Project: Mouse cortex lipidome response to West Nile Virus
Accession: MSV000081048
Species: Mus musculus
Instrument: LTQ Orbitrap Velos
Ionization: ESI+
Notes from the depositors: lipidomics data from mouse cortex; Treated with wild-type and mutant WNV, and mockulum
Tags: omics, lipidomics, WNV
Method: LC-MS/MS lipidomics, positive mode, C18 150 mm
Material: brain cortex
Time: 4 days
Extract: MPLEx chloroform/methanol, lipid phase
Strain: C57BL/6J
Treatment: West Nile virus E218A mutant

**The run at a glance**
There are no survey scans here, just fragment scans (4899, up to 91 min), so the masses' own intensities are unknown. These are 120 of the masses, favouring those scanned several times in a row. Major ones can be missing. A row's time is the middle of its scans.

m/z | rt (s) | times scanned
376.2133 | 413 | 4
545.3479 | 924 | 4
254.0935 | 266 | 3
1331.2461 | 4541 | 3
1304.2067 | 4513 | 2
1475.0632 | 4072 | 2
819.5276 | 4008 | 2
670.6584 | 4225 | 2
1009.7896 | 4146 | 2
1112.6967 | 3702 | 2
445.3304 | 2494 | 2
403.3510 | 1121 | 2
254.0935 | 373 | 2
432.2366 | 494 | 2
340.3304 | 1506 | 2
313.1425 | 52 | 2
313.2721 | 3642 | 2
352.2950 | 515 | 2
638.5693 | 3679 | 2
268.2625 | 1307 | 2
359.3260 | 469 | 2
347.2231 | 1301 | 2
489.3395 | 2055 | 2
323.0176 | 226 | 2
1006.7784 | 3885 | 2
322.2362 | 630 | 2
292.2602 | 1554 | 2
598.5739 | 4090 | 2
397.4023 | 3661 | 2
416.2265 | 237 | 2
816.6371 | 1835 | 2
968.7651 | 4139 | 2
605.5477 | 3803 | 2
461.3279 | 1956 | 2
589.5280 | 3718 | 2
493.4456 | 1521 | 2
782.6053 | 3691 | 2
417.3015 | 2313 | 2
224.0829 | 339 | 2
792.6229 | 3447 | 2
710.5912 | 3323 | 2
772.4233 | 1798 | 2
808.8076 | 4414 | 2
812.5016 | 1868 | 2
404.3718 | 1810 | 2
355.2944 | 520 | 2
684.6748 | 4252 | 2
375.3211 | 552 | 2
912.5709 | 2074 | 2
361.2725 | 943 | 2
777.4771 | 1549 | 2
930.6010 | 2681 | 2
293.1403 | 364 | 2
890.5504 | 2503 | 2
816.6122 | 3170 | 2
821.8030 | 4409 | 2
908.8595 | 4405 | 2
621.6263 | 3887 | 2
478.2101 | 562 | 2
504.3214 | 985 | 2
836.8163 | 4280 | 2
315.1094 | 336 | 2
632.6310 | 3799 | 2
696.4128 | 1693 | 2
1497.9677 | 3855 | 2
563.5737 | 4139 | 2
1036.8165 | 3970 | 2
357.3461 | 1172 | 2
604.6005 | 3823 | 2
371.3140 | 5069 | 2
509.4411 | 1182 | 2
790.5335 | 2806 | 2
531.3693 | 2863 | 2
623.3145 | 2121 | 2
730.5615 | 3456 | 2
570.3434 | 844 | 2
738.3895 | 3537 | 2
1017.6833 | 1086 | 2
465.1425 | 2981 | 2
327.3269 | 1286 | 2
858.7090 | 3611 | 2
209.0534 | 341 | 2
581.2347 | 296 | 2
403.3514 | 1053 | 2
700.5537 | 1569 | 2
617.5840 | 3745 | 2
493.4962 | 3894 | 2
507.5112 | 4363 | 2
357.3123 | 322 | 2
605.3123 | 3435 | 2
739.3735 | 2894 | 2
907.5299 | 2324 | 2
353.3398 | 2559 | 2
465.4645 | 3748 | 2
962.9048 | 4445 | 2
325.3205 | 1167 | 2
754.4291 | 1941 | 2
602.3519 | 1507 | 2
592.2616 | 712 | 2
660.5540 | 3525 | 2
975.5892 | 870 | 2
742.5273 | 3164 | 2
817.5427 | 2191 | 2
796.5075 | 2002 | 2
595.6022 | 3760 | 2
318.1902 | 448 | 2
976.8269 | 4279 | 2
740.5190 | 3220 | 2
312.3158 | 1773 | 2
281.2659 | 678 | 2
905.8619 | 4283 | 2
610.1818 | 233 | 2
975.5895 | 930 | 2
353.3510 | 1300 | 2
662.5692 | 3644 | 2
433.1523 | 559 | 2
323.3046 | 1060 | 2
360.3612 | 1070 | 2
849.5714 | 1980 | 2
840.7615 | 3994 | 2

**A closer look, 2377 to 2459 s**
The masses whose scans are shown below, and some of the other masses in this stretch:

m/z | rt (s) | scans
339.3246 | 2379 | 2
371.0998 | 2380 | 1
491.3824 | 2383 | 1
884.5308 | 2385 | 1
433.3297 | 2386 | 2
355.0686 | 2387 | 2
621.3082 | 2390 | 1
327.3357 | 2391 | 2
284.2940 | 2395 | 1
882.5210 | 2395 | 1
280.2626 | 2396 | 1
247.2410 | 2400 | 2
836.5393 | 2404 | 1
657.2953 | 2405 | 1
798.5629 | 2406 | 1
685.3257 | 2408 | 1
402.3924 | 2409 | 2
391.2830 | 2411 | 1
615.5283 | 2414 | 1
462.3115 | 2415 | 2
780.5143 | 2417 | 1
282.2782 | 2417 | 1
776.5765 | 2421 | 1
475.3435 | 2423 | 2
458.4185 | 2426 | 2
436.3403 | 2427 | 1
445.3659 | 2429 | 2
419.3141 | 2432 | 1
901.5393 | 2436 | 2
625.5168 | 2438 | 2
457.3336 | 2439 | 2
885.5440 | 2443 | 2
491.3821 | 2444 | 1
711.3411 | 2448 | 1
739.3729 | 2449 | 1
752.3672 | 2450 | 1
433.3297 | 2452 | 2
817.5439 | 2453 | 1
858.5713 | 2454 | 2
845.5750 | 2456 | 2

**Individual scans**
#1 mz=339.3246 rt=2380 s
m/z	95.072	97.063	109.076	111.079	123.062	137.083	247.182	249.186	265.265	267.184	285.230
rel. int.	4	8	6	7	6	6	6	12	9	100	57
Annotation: The ion is C22H43O2+. This scan alone may not settle the call. Some main peaks are unassigned, so the spectrum may be mixed.

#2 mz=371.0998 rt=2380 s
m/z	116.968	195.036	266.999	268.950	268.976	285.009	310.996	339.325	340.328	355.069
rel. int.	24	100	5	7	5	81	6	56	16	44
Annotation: Likely siloxane background ion. This scan alone may not settle the call. Confidence 0.93.

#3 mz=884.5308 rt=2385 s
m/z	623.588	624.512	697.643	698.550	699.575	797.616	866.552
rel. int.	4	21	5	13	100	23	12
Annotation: Tentative composition C47H80O13P+. What was isolated is the M+1 isotope of that ion.

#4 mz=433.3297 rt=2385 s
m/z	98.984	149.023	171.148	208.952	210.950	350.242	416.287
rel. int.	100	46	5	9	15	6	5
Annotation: Tentative composition C27H45O4+. Some main peaks are unassigned, so the spectrum may be mixed.

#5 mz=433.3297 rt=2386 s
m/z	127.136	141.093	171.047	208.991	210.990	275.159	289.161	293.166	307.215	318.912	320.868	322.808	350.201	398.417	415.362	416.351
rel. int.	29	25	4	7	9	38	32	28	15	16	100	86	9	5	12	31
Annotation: Tentative composition C27H45O4+. This ion alone may not settle the call. Some main peaks are unassigned, so the spectrum may be mixed.

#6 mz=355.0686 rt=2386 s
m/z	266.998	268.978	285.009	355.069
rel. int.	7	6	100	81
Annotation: Likely siloxane background ion. Confidence 0.95.

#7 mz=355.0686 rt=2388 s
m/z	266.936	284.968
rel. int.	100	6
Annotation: Likely inorganic or metal-containing ion. Confidence 0.80.

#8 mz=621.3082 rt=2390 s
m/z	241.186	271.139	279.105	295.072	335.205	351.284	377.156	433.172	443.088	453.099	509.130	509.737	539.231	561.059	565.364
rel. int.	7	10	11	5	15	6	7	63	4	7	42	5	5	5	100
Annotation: The ion is C33H51O7P2+. This scan alone may not settle the call.

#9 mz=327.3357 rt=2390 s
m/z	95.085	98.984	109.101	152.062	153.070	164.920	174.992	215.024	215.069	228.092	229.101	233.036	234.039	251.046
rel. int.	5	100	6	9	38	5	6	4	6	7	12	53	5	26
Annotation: Small ions: 109.101 C8H13+, 95.085 C7H11+. No formula scored well. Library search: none.

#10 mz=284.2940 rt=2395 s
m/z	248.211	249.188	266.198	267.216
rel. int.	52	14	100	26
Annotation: Tentative composition C18H38NO+. This scan alone may not settle the call. Some main peaks are unassigned, so the spectrum may be mixed.

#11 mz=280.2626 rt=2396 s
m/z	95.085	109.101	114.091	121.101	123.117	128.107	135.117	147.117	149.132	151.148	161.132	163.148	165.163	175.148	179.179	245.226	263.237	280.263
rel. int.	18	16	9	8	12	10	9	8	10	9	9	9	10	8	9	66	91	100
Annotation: Probably FA 18:2 amide, C18H33NO, as [M+H]+. Confidence 0.73.
Annotated peaks:
280.263 C18H34NO+ (precursor)
263.237 C18H31O+
245.226 C18H29+
179.179 C13H23+
165.163 C12H21+
163.148 C12H19+
151.148 C11H19+
149.132 C11H17+
147.117 C11H15+
135.117 C10H15+
128.107 C7H14NO+
123.117 C9H15+
121.101 C9H13+
114.091 C6H12NO+
109.101 C8H13+
95.085 C7H11+

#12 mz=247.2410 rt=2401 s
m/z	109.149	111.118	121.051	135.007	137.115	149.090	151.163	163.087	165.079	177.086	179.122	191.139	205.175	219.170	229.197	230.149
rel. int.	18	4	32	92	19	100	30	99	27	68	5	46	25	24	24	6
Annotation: The ion is C18H31+. This scan alone may not settle the call. Some main peaks are unassigned, so the spectrum may be mixed.

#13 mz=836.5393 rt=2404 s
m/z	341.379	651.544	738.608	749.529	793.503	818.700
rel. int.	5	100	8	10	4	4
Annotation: Tentative composition C46H79NO10P+. This scan alone may not settle the call. Confidence 0.77.
Annotated peaks:
793.503 C44H74O10P+
651.544 C40H76O4P+

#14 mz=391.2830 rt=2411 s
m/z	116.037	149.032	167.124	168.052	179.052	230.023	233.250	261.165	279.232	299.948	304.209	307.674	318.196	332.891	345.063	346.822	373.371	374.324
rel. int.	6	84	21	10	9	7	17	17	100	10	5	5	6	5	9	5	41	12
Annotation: Tentative composition C24H39O4+. Some main peaks are unassigned, so the spectrum may be mixed.

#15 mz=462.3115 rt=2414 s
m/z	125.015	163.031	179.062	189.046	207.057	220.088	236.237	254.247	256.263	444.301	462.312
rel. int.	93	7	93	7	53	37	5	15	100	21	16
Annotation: Neutral losses: H2O to 444.301. Candidate ion formulas, none certain: C27H45NO3P+, score 0.81; C28H45ClNO2+, score 0.19. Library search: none.

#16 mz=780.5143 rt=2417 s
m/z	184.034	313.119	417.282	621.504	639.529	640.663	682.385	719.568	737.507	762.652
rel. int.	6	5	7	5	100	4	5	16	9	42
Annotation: Tentative composition C43H75NO9P+. This scan alone may not settle the call.

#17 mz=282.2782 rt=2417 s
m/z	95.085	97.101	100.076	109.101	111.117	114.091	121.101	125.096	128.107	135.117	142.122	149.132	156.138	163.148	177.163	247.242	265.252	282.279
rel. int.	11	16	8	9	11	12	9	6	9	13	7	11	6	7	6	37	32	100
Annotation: A weak lead: FA 18:1 amide, C18H35NO, [M+H]+. Confidence 0.50.
Annotated peaks:
282.279 C18H36NO+ (precursor)
265.252 C18H33O+
247.242 C18H31+
156.138 C9H18NO+
149.132 C11H17+
142.122 C8H16NO+
135.117 C10H15+
128.107 C7H14NO+
125.096 C8H13O+
121.101 C9H13+
114.091 C6H12NO+
111.117 C8H15+
109.101 C8H13+
100.076 C5H10NO+
97.101 C7H13+
95.085 C7H11+

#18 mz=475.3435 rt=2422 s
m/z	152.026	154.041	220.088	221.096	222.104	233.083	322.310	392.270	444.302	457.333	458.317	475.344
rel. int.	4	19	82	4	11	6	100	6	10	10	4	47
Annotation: Neutral losses: H2O to 457.333. Candidate ion formulas, none certain: C29H48ClN2O+, score 0.09. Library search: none.

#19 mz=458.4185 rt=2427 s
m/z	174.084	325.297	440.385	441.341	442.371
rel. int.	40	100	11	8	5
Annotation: Ion C27H56NO4+, likely [M+H]+ of C27H55NO4; structure open. Confidence 0.88. Likely class: Fatty Acyls. This scan alone may not settle the call.

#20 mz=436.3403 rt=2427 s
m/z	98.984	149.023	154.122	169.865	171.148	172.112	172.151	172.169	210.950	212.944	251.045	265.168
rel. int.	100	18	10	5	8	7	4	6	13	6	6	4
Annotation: Tentative composition C26H46NO4+. This scan alone may not settle the call. Some main peaks are unassigned, so the spectrum may be mixed.

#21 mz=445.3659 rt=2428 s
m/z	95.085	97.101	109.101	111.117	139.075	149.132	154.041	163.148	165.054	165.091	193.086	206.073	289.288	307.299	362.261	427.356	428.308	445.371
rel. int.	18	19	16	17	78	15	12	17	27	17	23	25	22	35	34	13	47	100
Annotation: Neutral losses: H2O to 427.356. Small ions: 163.148 C12H19+, 149.132 C11H17+, 111.117 C8H15+, 109.101 C8H13+, 97.101 C7H13+, 95.085 C7H11+. No formula scored well. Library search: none.

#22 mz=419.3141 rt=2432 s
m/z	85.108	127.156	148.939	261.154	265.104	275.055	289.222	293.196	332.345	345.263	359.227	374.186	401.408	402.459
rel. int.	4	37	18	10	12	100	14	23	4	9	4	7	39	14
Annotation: Tentative composition C26H43O4+. Some main peaks are unassigned, so the spectrum may be mixed.

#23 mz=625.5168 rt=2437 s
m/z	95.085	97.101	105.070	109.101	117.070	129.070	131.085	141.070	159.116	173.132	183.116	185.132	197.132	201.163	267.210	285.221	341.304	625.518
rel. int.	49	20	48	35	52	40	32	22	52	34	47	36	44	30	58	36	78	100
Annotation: Ion C41H69O4+, likely [M+H-H2O]+ of C41H70O5; structure open. Confidence 0.84. Likely class: Glycerolipids.
Annotated peaks:
625.518 C41H69O4+ (precursor)
341.304 C21H41O3+
285.221 C20H29O+
267.210 C20H27+
201.163 C15H21+
197.132 C15H17+
185.132 C14H17+
183.116 C14H15+
173.132 C13H17+
159.116 C12H15+
141.070 C11H9+
131.085 C10H11+
129.070 C10H9+
117.070 C9H9+
109.101 C8H13+
105.070 C8H9+
97.101 C7H13+
95.085 C7H11+

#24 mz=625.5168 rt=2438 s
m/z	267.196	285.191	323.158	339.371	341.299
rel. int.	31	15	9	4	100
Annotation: The ion is C41H69O4+. This scan alone may not settle the call. Some main peaks are unassigned, so the spectrum may be mixed.

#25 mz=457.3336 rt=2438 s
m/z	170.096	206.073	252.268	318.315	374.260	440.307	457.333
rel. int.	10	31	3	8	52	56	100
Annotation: Neutral losses: NH3 to 440.307. Small ions: 170.096 C12H12N+. Candidate ion formulas, none certain: C29H46ClN2+, score 0.18. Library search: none.

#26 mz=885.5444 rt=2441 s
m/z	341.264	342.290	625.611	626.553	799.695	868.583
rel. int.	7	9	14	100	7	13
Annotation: Ion C47H82O13P+, likely [M+H]+ of C47H81O13P; structure open. Confidence 0.92. Likely class: Glycerophospholipids. This scan alone may not settle the call.

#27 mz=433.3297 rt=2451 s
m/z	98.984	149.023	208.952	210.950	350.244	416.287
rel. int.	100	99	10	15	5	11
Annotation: Tentative composition C27H45O4+. Some main peaks are unassigned, so the spectrum may be mixed.

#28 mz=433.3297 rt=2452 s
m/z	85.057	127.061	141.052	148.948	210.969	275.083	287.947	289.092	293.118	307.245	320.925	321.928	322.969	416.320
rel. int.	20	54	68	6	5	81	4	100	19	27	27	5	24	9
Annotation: Tentative composition C27H45O4+. This ion alone may not settle the call. Some main peaks are unassigned, so the spectrum may be mixed.

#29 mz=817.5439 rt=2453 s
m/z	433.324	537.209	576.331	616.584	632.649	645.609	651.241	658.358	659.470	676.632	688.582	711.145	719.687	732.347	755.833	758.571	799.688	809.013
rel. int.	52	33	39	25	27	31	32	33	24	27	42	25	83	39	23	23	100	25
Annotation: Tentative composition C48H73N4O7+. This ion alone may not settle the call. Some main peaks are unassigned, so the spectrum may be mixed.

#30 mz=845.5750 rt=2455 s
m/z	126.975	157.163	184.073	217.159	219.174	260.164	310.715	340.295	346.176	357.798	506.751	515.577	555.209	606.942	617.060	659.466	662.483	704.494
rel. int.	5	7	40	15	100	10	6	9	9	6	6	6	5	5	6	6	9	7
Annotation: A weak lead: PC 40:9, C48H78NO8P, [M+NH4]+. This scan alone may not settle the call. Confidence 0.69.
Annotated peaks:
346.176 C16H29NO5P+
260.164 C16H22NO2+
219.174 C15H23O+
217.159 C15H21O+
184.073 C5H15NO4P+

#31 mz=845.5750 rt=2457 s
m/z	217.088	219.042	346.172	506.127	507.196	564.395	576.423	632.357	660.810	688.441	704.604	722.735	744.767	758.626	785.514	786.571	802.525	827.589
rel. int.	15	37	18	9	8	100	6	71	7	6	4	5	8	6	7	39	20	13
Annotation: A weak lead: PC 40:9, C48H78NO8P, [M+NH4]+. This scan alone may not settle the call. Confidence 0.69.
Annotated peaks:
802.525 C45H75N2O8P+•
632.357 C34H53N2O7P+•
219.042 C8H12O5P+

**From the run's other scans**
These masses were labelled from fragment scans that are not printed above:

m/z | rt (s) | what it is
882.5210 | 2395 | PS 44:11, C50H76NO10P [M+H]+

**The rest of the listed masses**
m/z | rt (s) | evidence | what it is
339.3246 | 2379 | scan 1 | probably C22H43O2+ (the spectrum may be mixed)
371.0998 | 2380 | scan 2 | probably a siloxane background ion
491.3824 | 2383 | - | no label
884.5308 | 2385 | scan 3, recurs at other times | perhaps an isotope peak of C47H80O13P+ (perhaps background, or a peak's tail)
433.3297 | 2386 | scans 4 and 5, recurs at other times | tentatively C27H45O4+ (the spectrum may be mixed) (perhaps background, or a peak's tail)
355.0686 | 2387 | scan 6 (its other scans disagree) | probably a siloxane background ion
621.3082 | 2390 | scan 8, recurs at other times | probably C33H51O7P2+ (perhaps background, or a peak's tail)
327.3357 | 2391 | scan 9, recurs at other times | no label (perhaps background, or a peak's tail)
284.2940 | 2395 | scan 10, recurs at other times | tentatively C18H38NO+ (the spectrum may be mixed) (perhaps background, or a peak's tail)
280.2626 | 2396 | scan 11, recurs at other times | likely FA 18:2 amide, C18H33NO [M+H]+ (perhaps background, or a peak's tail)
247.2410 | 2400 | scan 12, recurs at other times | probably C18H31+ (the spectrum may be mixed) (perhaps background, or a peak's tail)
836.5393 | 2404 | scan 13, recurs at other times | tentatively C46H79NO10P+ (perhaps background, or a peak's tail)
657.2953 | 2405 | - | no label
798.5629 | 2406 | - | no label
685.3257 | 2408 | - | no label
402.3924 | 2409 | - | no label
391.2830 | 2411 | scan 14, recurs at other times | tentatively C24H39O4+ (the spectrum may be mixed) (perhaps background, or a peak's tail)
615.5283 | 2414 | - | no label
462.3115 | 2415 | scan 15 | no label
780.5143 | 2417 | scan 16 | tentatively C43H75NO9P+
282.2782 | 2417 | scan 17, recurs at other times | tentatively FA 18:1 amide, C18H35NO [M+H]+, usually a lab contaminant (perhaps background, or a peak's tail)
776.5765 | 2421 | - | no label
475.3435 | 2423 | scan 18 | no label
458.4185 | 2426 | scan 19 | probably C27H55NO4 [M+H]+
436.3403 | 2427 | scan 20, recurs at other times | tentatively C26H46NO4+ (the spectrum may be mixed) (perhaps background, or a peak's tail)
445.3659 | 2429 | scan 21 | no label
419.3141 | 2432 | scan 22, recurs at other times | tentatively C26H43O4+ (the spectrum may be mixed) (perhaps background, or a peak's tail)
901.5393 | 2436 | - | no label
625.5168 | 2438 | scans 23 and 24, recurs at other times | probably C41H70O5 [M+H-H2O]+ (perhaps background, or a peak's tail)
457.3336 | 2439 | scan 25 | no label
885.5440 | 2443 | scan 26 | probably C47H81O13P [M+H]+
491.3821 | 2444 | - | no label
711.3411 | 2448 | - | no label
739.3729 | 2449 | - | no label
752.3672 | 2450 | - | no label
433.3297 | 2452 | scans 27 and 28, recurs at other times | tentatively C27H45O4+ (the spectrum may be mixed) (perhaps background, or a peak's tail)
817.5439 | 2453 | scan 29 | tentatively C48H73N4O7+ (the spectrum may be mixed)
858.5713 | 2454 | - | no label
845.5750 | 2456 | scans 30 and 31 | tentatively PC 40:9, C48H78NO8P [M+NH4]+